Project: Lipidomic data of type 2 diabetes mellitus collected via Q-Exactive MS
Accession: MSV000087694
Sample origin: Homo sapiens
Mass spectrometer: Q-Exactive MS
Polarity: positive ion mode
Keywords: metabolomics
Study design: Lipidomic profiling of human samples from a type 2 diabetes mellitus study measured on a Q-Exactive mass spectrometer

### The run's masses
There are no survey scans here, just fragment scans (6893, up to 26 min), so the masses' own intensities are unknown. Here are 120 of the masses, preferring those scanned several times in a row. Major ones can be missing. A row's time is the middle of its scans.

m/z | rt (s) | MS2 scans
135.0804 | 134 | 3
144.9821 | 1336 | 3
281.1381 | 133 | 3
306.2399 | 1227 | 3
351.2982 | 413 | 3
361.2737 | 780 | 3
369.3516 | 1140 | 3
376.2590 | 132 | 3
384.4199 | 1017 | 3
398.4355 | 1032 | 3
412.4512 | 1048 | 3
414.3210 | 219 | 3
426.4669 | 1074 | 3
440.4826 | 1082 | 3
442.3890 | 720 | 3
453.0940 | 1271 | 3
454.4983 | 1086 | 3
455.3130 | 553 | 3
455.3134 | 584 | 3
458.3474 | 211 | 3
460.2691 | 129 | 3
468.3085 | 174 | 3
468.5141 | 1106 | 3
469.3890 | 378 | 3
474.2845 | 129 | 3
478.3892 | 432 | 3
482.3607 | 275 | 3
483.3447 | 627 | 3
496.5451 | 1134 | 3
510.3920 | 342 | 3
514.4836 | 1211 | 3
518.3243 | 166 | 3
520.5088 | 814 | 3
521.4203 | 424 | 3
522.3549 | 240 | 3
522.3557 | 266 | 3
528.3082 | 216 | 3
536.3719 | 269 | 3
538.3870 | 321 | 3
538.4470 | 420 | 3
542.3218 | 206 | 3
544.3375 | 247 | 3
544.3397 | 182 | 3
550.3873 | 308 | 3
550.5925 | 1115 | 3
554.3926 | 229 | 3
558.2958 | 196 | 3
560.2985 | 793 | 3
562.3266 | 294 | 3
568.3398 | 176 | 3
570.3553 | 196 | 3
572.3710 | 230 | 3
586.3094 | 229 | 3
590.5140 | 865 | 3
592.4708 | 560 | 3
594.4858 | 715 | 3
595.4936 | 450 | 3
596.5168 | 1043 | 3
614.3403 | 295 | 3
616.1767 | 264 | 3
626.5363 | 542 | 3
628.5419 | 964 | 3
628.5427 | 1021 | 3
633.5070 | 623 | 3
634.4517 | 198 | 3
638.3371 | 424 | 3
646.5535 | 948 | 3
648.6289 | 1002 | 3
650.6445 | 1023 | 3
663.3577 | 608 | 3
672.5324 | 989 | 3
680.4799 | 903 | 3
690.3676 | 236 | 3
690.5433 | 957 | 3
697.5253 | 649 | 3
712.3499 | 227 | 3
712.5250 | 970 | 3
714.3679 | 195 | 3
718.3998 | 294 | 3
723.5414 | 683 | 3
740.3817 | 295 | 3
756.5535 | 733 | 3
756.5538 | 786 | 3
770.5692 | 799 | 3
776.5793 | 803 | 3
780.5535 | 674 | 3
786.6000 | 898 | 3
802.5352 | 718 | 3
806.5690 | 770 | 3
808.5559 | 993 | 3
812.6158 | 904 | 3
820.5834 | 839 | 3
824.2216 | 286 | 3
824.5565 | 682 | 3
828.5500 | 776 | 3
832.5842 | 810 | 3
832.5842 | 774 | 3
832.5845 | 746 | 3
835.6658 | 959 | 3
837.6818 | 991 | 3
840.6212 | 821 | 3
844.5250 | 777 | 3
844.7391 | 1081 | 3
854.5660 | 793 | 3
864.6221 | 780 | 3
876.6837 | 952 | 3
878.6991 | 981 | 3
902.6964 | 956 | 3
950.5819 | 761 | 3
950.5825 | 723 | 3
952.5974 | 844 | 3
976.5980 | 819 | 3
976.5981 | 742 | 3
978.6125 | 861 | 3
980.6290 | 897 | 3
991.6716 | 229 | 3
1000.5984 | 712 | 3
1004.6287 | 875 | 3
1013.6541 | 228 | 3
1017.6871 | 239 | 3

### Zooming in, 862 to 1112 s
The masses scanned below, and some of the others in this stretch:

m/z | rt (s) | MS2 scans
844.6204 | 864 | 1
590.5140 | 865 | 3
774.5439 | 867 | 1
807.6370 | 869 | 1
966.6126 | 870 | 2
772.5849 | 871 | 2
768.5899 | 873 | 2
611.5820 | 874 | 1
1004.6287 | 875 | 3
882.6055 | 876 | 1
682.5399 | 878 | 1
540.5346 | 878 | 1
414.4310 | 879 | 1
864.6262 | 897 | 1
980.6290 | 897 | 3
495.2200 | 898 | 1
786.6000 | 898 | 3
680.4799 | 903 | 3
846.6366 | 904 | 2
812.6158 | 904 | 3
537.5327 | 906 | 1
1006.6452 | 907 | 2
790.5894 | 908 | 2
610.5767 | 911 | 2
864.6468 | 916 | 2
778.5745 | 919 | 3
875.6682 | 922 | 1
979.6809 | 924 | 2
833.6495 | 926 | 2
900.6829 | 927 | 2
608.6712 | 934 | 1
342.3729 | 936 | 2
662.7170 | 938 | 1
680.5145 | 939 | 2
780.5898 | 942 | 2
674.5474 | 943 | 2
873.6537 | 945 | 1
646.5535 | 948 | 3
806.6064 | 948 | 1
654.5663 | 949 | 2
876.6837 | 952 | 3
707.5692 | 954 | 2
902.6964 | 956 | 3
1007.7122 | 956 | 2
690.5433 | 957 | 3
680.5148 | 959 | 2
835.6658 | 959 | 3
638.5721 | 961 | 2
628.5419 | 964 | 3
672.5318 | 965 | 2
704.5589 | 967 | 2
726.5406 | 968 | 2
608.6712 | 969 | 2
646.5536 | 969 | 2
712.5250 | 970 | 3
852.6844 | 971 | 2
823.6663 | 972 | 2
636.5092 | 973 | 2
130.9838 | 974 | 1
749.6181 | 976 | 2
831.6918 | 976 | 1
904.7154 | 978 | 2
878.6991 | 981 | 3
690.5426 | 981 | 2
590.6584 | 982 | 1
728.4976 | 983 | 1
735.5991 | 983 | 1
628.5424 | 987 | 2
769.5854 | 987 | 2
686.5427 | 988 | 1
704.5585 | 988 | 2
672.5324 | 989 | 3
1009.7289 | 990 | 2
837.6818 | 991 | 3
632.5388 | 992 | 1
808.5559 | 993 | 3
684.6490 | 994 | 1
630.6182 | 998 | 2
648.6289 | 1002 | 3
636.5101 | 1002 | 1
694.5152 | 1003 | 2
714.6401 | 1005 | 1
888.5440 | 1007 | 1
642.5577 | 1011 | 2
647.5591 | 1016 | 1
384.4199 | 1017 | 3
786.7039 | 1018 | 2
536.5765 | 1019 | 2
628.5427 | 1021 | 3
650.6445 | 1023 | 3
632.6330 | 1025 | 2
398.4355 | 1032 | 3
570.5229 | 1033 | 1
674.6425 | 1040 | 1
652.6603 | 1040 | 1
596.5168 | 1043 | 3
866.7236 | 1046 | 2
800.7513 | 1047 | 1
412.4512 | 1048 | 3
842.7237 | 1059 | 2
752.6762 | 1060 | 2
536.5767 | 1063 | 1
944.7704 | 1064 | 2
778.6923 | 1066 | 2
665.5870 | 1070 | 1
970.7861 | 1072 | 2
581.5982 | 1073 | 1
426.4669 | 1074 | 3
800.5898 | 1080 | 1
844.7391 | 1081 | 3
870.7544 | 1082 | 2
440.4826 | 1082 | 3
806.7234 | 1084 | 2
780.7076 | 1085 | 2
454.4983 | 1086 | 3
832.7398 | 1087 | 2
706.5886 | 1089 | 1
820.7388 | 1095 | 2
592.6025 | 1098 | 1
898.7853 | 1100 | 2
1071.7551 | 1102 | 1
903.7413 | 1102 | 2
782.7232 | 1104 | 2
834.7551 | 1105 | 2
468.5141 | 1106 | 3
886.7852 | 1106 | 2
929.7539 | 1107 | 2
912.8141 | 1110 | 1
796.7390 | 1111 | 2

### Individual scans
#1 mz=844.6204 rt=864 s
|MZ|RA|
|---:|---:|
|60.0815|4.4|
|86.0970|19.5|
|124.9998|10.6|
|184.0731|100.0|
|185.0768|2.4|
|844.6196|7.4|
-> Level 3: PC O-42:8 | C50H86NO7P | [M+H]+. Only the total of carbons and double bonds is known.
Assigned peaks: 60.0815: C3H10N+; 86.0970: C5H12N+; 124.9998: C2H6O4P+; 184.0731: C5H15NO4P+; 844.6196: C50H87NO7P+ (precursor)

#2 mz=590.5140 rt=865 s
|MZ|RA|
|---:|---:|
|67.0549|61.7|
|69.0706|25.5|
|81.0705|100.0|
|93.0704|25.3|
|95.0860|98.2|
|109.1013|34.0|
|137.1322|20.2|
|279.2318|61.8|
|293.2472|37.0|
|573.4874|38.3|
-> Ion C37H68NO4+, likely [M+NH4]+ of C37H64O4; structure open.
Assigned peaks: 67.0549: C5H7+; 69.0706: C5H9+; 81.0705: C6H9+; 93.0704: C7H9+; 95.0860: C7H11+; 109.1013: C8H13+; 137.1322: C10H17+; 279.2318: C18H31O2+; 573.4874: C37H65O4+ loss of NH3

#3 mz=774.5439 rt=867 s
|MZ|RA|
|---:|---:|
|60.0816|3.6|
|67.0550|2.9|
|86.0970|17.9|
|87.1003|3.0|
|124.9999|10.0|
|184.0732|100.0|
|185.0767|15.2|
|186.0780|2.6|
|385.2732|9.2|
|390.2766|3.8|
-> Ion formula C45H77NO7P+; adduct and structure open. Likely class: Glycerophospholipids.
Assigned peaks: 86.0970: C5H12N+; 124.9999: C2H6O4P+; 184.0732: C5H15NO4P+; 385.2732: C18H42O6P+

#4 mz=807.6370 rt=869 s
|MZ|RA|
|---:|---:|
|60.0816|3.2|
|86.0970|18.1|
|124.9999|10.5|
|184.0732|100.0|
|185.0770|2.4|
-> Tentative composition C45H89N2NaO6P+.
Assigned peaks: 86.0970: C5H12N+

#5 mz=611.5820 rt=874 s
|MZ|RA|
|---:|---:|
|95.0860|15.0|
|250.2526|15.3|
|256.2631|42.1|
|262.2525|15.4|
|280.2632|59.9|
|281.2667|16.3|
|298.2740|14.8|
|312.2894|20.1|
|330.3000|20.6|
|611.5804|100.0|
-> Small ions: 95.0860 C7H11+.

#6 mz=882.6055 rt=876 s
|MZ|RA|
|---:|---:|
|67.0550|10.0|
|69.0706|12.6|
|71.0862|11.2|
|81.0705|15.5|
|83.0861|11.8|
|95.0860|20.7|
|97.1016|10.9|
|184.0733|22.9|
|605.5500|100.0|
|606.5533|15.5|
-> Tentative composition C45H89NO13P+.
Assigned peaks: 67.0550: C5H7+; 69.0706: C5H9+; 71.0862: C5H11+; 81.0705: C6H9+; 83.0861: C6H11+; 95.0860: C7H11+; 97.1016: C7H13+; 184.0733: C5H15NO4P+; 605.5500: C39H73O4+

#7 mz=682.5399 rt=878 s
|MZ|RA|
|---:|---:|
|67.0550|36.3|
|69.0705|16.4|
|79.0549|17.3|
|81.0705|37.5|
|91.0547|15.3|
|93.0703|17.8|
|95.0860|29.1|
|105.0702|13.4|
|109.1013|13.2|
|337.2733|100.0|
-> Ion formula C43H72NO5+; adduct and structure open.
Assigned peaks: 67.0550: C5H7+; 69.0705: C5H9+; 79.0549: C6H7+; 81.0705: C6H9+; 91.0547: C7H7+; 93.0703: C7H9+; 95.0860: C7H11+; 105.0702: C8H9+; 109.1013: C8H13+

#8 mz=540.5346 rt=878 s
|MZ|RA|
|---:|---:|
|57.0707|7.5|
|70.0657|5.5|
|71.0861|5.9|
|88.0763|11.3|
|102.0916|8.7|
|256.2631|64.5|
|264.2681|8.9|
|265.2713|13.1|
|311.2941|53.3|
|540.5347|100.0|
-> Ion formula C34H70NO3+; adduct and structure open.

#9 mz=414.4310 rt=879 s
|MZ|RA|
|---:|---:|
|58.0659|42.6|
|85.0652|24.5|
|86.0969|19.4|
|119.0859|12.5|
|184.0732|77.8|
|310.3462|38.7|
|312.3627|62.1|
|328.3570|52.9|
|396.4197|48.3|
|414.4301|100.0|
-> Small ions: 119.0859 C9H11+, 86.0969 C5H12N+, 85.0652 C5H9O+.

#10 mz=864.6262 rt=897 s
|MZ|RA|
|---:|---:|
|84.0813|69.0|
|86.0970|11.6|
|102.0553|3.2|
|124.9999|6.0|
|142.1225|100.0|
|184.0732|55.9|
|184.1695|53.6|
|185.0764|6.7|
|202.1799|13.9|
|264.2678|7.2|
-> Small ions: 86.0970 C5H12N+, 84.0813 C5H10N+. Possible markers: 84.0813 (lysine or pipecolate immonium).

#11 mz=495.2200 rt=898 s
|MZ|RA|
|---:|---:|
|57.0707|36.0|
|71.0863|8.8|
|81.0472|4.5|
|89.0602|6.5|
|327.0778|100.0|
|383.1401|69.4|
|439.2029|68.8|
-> Small ions: 89.0602 C4H9O2+, 71.0863 C5H11+.

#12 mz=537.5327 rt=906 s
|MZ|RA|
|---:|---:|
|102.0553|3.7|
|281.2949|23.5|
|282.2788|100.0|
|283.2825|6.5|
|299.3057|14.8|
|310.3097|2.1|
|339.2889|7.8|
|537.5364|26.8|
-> Ion formula C34H69N2O2+; adduct and structure open.

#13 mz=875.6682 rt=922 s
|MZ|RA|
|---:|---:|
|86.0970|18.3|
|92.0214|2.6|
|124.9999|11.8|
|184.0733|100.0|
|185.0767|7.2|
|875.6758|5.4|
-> Probably PC O-44:7, C52H92NO7P, as [M+H]+. What was isolated is the M+1 isotope of that ion.

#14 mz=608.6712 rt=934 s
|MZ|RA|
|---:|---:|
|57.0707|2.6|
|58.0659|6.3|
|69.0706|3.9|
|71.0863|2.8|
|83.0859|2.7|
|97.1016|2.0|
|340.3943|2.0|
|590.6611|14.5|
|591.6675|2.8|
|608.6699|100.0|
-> Ion C41H86NO+, likely [M+H]+ of C41H85NO; structure open.
Assigned peaks: 57.0707: C4H9+; 58.0659: C3H8N+; 69.0706: C5H9+; 71.0863: C5H11+; 83.0859: C6H11+; 97.1016: C7H13+; 340.3943: C23H50N+; 590.6611: C41H84N+ loss of H2O; 608.6699: C41H86NO+ (precursor)

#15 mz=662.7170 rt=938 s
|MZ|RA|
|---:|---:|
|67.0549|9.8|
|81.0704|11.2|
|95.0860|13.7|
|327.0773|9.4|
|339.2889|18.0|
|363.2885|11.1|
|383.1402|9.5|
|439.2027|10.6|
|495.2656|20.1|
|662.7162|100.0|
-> Tentative composition C45H92NO+. A better scan would help confirm this.

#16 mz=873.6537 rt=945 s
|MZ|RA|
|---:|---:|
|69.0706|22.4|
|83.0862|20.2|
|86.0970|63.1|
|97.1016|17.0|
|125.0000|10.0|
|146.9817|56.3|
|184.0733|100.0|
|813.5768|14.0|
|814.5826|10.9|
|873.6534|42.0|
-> Neutral losses: C3H9N to 814.5826. Small ions: 97.1016 C7H13+, 86.0970 C5H12N+, 83.0862 C6H11+, 69.0706 C5H9+.

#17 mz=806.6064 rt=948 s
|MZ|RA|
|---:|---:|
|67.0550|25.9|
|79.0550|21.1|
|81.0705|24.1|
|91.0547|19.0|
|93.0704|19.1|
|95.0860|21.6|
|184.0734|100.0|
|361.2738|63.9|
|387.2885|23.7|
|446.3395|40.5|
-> Tentative composition C47H85NO7P+.
Assigned peaks: 67.0550: C5H7+; 79.0550: C6H7+; 81.0705: C6H9+; 91.0547: C7H7+; 93.0704: C7H9+; 95.0860: C7H11+; 184.0734: C5H15NO4P+; 361.2738: C23H37O3+; 446.3395: C24H49NO4P+

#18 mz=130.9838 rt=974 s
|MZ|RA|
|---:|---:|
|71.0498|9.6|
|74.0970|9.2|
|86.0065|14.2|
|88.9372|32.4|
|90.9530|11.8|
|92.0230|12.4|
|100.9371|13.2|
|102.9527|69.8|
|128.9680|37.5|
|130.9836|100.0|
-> Neutral losses: C2H4 to 102.9527, C3H6 to 88.9372.

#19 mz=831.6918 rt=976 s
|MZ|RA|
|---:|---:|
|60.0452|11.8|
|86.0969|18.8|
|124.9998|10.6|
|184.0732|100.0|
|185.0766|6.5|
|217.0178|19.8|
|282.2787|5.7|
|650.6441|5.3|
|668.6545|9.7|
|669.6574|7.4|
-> Tentative composition C47H96N2O7P+. This ion alone may not settle the call.
Assigned peaks: 60.0452: C2H6NO+; 86.0969: C5H12N+; 124.9998: C2H6O4P+; 184.0732: C5H15NO4P+; 650.6441: C42H84NO3+; 669.6574: C46H85O2+

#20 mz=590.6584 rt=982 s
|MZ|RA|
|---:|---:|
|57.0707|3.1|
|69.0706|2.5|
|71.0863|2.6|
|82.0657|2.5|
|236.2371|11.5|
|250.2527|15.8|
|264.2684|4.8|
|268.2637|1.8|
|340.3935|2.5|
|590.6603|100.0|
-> Small ions: 82.0657 C5H8N+, 71.0863 C5H11+, 69.0706 C5H9+.

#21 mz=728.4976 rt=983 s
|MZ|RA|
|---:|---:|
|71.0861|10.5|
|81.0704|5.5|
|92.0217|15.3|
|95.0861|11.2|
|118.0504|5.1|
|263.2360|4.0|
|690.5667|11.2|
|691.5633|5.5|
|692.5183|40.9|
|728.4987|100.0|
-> Small ions: 118.0504 C4H8NO3+, 95.0861 C7H11+, 81.0704 C6H9+, 71.0861 C5H11+.

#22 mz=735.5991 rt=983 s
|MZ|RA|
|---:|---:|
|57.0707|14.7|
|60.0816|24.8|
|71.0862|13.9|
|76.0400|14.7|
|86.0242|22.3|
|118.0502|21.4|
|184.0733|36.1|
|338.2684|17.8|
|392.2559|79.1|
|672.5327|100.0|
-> Small ions: 118.0502 C4H8NO3+, 86.0242 C3H4NO2+, 76.0400 C2H6NO2+, 71.0862 C5H11+. Ranked ion formulas (unconfirmed): C40H84N2O7P+ 0.09.

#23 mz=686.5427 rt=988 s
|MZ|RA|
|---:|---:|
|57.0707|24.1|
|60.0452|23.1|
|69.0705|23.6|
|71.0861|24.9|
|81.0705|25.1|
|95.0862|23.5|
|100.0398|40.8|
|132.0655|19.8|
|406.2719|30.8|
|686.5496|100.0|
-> Small ions: 132.0655 C5H10NO3+, 100.0398 C4H6NO2+, 95.0862 C7H11+, 81.0705 C6H9+, 71.0861 C5H11+, 69.0705 C5H9+.

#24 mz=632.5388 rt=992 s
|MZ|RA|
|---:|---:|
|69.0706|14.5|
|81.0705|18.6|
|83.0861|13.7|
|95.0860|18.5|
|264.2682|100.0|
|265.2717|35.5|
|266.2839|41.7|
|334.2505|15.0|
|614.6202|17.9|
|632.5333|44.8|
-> Small ions: 95.0860 C7H11+, 83.0861 C6H11+, 81.0705 C6H9+, 69.0706 C5H9+.

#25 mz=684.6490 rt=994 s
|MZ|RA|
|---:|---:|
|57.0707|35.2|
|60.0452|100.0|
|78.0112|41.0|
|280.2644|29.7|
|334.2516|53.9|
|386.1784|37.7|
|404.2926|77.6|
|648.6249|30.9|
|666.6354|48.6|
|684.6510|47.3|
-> Tentatively the lipid Cer 42:0;O4 (C42H85NO5, [M+H]+).
Assigned peaks: 57.0707: C4H9+; 60.0452: C2H6NO+; 280.2644: C18H34NO+; 684.6510: C42H86NO5+ (precursor)

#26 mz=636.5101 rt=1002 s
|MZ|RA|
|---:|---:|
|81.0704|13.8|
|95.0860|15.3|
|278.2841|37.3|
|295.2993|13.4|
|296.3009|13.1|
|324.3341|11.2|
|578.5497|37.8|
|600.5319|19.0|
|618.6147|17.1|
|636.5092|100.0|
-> Small ions: 95.0860 C7H11+, 81.0704 C6H9+.

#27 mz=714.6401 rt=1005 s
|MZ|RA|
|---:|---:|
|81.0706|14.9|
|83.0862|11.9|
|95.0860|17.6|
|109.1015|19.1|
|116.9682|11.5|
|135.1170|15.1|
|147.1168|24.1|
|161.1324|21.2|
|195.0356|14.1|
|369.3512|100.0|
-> Tentative composition C46H84NO4+.

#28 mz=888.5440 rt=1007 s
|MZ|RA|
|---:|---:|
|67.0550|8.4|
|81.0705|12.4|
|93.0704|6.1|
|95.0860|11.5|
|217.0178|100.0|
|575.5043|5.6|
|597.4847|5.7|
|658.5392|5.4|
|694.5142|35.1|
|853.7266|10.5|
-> Small ions: 95.0860 C7H11+, 93.0704 C7H9+, 81.0705 C6H9+, 67.0550 C5H7+.

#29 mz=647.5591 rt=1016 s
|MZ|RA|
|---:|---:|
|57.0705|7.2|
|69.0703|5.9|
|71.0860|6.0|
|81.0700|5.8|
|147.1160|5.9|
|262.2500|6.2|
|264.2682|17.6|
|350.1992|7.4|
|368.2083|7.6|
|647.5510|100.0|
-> Small ions: 81.0700 C6H9+, 71.0860 C5H11+, 69.0703 C5H9+, 57.0705 C4H9+.

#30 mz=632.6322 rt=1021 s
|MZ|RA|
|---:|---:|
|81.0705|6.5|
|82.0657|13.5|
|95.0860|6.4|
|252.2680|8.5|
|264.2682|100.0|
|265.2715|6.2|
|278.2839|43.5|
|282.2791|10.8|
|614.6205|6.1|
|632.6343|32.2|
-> Ion formula C42H82NO2+; adduct and structure open.

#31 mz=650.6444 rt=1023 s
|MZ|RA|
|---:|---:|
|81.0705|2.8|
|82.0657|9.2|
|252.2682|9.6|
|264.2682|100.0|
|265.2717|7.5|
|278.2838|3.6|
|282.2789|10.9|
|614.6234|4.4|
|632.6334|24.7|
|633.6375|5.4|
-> Fragments are those of a ceramide. Mass fits Cer 18:1;O2/24:0, C42H83NO3, as [M+H]+.
Assigned peaks: 82.0657: C5H8N+; 614.6234: C42H80NO+ loss of 2 H2O

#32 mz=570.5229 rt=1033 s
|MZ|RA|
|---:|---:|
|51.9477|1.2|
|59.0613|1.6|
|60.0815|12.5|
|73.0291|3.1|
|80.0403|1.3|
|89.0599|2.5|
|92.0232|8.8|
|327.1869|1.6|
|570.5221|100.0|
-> Small ions: 89.0599 C4H9O2+, 73.0291 C3H5O2+, 60.0815 C3H10N+. Possible markers: 89.0599 (polyethylene glycol unit).

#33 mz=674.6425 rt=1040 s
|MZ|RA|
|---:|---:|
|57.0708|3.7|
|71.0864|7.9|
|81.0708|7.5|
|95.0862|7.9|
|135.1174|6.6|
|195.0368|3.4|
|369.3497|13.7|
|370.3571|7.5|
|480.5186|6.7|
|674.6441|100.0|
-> Tentatively the lipid Cer 42:0;O2 (C42H85NO3, [M+Na]+). This ion alone may not settle the call.
Assigned peaks: 57.0708: C4H9+; 71.0864: C5H11+; 81.0708: C6H9+; 95.0862: C7H11+; 135.1174: C10H15+; 674.6441: C42H85NNaO3+ (precursor)

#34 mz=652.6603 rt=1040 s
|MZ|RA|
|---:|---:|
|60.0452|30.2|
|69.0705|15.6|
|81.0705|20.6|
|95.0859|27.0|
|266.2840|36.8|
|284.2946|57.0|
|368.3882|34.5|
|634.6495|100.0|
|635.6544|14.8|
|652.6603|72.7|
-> Comes out with scan 33, and together they fit one molecule, C42H85NO3, as [M+Na]+ there and [M+H]+ here. Probably Cer 42:0;O2, C42H85NO3, as [M+H]+.
Assigned peaks: 60.0452: C2H6NO+; 69.0705: C5H9+; 81.0705: C6H9+; 95.0859: C7H11+; 634.6495: C42H84NO2+ loss of H2O; 652.6603: C42H86NO3+ (precursor)

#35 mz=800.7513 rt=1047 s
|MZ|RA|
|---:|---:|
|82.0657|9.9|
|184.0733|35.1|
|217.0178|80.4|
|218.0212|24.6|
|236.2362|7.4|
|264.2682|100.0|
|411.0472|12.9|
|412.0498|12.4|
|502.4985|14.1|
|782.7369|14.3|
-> Small ions: 82.0657 C5H8N+.

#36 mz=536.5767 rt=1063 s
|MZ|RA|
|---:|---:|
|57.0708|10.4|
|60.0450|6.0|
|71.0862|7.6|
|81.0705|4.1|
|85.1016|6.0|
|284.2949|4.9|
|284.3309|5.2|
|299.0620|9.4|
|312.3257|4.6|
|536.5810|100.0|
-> [M+H]+ of C36H73NO; a weak lead is N-hexadecyl-N-octadecylacetamide, CCCCCCCCCCCCCCCCCCN(CCCCCCCCCCCCCCCC)C(C)=O or something close to it. Likely class: Carboxylic acids and derivatives.
Assigned peaks: 57.0708: C4H9+; 60.0450: C2H6NO+; 71.0862: C5H11+; 81.0705: C6H9+; 85.1016: C6H13+; 284.2949: C18H38NO+; 536.5810: C36H74NO+ (precursor)

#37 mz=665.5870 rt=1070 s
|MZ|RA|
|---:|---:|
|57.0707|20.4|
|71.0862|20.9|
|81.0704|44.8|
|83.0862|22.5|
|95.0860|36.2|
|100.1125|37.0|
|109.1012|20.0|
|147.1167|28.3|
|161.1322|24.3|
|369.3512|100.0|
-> Ion formula C45H77O3+; adduct and structure open.
Assigned peaks: 57.0707: C4H9+; 71.0862: C5H11+; 81.0704: C6H9+; 83.0862: C6H11+; 95.0860: C7H11+; 109.1012: C8H13+; 147.1167: C11H15+; 161.1322: C12H17+

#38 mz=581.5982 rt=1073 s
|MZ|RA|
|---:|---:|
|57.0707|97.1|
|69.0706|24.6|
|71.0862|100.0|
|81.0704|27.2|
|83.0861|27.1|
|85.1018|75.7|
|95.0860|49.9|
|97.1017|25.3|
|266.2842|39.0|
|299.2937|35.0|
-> Small ions: 97.1017 C7H13+, 95.0860 C7H11+, 85.1018 C6H13+, 83.0861 C6H11+, 81.0704 C6H9+, 71.0862 C5H11+, 69.0706 C5H9+.

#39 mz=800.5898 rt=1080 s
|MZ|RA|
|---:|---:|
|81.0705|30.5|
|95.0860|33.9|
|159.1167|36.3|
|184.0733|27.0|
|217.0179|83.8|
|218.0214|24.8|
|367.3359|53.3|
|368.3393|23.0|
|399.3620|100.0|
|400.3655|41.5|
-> Small ions: 159.1167 C12H15+, 95.0860 C7H11+, 81.0705 C6H9+.

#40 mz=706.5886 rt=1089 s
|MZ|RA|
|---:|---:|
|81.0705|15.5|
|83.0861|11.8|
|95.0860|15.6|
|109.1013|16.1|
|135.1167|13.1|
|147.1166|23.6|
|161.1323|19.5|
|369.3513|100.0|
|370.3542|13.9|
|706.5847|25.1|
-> Small ions: 135.1167 C10H15+, 109.1013 C8H13+, 95.0860 C7H11+, 83.0861 C6H11+, 81.0705 C6H9+.

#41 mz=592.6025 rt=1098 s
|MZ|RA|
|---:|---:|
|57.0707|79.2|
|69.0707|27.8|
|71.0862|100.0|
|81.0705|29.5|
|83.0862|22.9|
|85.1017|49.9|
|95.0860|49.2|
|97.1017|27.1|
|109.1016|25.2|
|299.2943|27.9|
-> Small ions: 109.1016 C8H13+, 97.1017 C7H13+, 95.0860 C7H11+, 85.1017 C6H13+, 83.0862 C6H11+, 81.0705 C6H9+, 71.0862 C5H11+, 69.0707 C5H9+.

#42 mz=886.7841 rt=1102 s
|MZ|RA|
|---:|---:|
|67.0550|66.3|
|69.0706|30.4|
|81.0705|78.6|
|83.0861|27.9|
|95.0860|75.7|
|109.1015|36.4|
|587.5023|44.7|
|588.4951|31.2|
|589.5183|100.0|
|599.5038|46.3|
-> Ion formula C56H104NO6+; adduct and structure open. Likely class: Glycerolipids.
Assigned peaks: 67.0550: C5H7+; 69.0706: C5H9+; 81.0705: C6H9+; 83.0861: C6H11+; 95.0860: C7H11+; 109.1015: C8H13+; 599.5038: C39H67O4+

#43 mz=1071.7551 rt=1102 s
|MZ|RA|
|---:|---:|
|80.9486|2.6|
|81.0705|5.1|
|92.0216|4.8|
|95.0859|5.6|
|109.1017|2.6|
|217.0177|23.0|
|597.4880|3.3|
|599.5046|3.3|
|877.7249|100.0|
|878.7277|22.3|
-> Small ions: 95.0859 C7H11+, 81.0705 C6H9+.

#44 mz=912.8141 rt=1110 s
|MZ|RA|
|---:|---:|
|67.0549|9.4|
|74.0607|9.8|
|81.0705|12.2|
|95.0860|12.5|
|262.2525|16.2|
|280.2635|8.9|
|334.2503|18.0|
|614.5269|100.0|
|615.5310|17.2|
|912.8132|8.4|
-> Small ions: 95.0860 C7H11+, 81.0705 C6H9+, 74.0607 C3H8NO+, 67.0549 C5H7+.

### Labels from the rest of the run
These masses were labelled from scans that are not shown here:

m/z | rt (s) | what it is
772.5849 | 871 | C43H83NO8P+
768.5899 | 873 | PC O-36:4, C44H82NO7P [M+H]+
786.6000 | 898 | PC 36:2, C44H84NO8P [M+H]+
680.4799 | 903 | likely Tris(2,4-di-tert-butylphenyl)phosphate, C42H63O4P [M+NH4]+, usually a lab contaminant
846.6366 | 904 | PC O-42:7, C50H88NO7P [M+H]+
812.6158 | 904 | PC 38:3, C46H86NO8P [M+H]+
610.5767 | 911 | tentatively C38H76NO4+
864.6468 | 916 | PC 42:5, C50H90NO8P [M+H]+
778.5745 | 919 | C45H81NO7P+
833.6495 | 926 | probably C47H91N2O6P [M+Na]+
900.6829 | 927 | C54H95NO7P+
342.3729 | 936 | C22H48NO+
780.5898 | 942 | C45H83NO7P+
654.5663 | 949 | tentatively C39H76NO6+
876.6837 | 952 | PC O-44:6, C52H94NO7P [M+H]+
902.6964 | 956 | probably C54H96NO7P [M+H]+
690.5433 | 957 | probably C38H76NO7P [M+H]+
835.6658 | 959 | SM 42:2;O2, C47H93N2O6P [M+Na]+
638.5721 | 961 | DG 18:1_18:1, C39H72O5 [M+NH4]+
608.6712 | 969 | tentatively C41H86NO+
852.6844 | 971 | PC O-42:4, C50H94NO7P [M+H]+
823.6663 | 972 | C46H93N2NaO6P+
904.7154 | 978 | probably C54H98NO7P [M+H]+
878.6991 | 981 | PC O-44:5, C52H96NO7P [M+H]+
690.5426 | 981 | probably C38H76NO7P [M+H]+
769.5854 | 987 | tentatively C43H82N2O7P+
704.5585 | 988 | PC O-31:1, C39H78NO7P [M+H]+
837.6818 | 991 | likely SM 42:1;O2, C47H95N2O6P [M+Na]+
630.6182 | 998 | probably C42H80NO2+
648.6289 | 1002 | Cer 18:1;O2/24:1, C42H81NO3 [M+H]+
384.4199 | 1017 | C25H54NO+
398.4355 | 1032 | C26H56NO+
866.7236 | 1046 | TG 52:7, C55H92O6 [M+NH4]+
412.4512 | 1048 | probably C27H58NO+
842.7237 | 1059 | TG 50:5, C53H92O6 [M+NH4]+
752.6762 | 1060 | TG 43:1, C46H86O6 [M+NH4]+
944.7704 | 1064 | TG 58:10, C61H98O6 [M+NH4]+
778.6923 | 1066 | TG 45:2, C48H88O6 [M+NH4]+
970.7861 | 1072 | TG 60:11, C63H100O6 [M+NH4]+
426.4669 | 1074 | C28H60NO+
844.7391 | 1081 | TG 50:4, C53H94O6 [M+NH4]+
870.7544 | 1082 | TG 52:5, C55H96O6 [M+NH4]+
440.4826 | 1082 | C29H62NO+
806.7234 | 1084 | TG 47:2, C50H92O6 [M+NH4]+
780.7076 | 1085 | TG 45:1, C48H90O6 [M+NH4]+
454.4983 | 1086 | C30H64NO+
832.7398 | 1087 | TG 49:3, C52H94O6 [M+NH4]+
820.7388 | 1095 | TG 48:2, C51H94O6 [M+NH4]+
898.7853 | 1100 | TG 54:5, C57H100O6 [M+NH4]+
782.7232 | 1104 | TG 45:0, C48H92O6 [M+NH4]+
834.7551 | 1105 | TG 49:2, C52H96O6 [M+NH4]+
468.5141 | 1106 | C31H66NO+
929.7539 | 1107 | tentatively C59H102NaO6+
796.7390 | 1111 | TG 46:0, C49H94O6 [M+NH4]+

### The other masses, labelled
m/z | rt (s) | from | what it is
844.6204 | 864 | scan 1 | PC O-42:8, C50H86NO7P [M+H]+
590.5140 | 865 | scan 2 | probably C37H64O4 [M+NH4]+
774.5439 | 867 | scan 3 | C45H77NO7P+
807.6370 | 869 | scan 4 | tentatively C45H89N2NaO6P+
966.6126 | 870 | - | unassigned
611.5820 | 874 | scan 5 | unassigned
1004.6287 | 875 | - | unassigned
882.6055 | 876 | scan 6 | tentatively C45H89NO13P+
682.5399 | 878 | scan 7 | C43H72NO5+
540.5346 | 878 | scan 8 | probably C34H70NO3+
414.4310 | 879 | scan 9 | unassigned
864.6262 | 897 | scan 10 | unassigned
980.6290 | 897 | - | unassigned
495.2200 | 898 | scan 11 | unassigned
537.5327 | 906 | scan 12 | probably C34H69N2O2+
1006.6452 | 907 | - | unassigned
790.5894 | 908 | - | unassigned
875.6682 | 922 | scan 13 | perhaps an isotope peak of C52H93NO7P+
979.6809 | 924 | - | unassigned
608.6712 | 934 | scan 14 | probably C41H85NO [M+H]+
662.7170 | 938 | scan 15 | tentatively C45H92NO+
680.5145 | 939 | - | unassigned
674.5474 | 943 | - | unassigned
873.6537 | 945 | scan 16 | unassigned
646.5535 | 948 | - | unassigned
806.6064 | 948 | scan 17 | tentatively C47H85NO7P+
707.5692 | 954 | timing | probably [M+NH4]+ of the molecule that gives 690.5433 (C38H76NO7P)
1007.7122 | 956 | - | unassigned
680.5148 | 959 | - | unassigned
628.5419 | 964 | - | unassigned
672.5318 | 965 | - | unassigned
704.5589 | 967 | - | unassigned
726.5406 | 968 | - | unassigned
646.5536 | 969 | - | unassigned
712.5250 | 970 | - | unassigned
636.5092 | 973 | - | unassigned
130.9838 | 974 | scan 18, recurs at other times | unassigned (perhaps background, or a peak's tail)
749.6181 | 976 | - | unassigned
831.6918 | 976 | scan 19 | tentatively C47H96N2O7P+
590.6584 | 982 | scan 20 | unassigned
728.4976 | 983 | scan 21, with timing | probably [M+K]+ of the molecule that gives 690.5426 (C38H76NO7P)
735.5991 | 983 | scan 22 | unassigned
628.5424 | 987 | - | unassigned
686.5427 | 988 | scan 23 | unassigned
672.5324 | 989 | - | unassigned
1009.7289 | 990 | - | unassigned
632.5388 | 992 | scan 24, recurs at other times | unassigned (perhaps background, or a peak's tail)
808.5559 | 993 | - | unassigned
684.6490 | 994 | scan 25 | tentatively Cer 42:0;O4, C42H85NO5 [M+H]+
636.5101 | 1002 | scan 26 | unassigned
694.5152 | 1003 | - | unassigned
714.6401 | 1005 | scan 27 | tentatively C46H84NO4+
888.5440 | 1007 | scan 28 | unassigned
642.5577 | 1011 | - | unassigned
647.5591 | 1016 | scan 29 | unassigned
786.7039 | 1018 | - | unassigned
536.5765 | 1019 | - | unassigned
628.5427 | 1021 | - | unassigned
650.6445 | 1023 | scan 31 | Cer 18:1;O2/24:0, C42H83NO3 [M+H]+
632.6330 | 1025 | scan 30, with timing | probably [M+H-H2O]+ of the molecule that gives 650.6445 (Cer 18:1;O2/24:0)
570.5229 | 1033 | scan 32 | unassigned
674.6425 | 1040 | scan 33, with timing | probably [M+Na]+ of the molecule that gives 652.6603 (likely Cer 42:0;O2)
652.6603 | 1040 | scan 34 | likely Cer 42:0;O2, C42H85NO3 [M+H]+
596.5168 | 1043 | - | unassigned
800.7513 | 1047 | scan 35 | unassigned
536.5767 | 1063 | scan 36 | tentatively N-hexadecyl-N-octadecylacetamide or an isomer, C36H73NO [M+H]+
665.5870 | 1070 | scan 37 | C45H77O3+
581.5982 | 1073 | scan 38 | unassigned
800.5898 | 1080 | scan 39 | unassigned
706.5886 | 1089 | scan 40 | unassigned
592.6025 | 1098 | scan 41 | unassigned
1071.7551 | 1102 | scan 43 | unassigned
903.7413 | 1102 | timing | probably [M+Na]+ of the molecule that gives 898.7853 (TG 54:5)
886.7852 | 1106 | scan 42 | C56H104NO6+
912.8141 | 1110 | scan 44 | unassigned

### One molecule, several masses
- At 957 s, 2 masses probably come from one molecule, C38H76NO7P: 690.5433 [M+H]+ and 707.5692 [M+NH4]+.
- At 981 s, 2 masses probably come from one molecule, C38H76NO7P: 690.5426 [M+H]+ and 728.4976 [M+K]+.
- At 1023 s, 2 masses probably come from one molecule, Cer 18:1;O2/24:0 (C42H83NO3): 650.6445 [M+H]+ and 632.6330 [M+H-H2O]+.
- At 1040 s, 2 masses probably come from one molecule, likely Cer 42:0;O2 (C42H85NO3): 652.6603 [M+H]+ and 674.6425 [M+Na]+.
- At 1100 s, 2 masses probably come from one molecule, TG 54:5 (C57H100O6): 898.7853 [M+NH4]+ and 903.7413 [M+Na]+.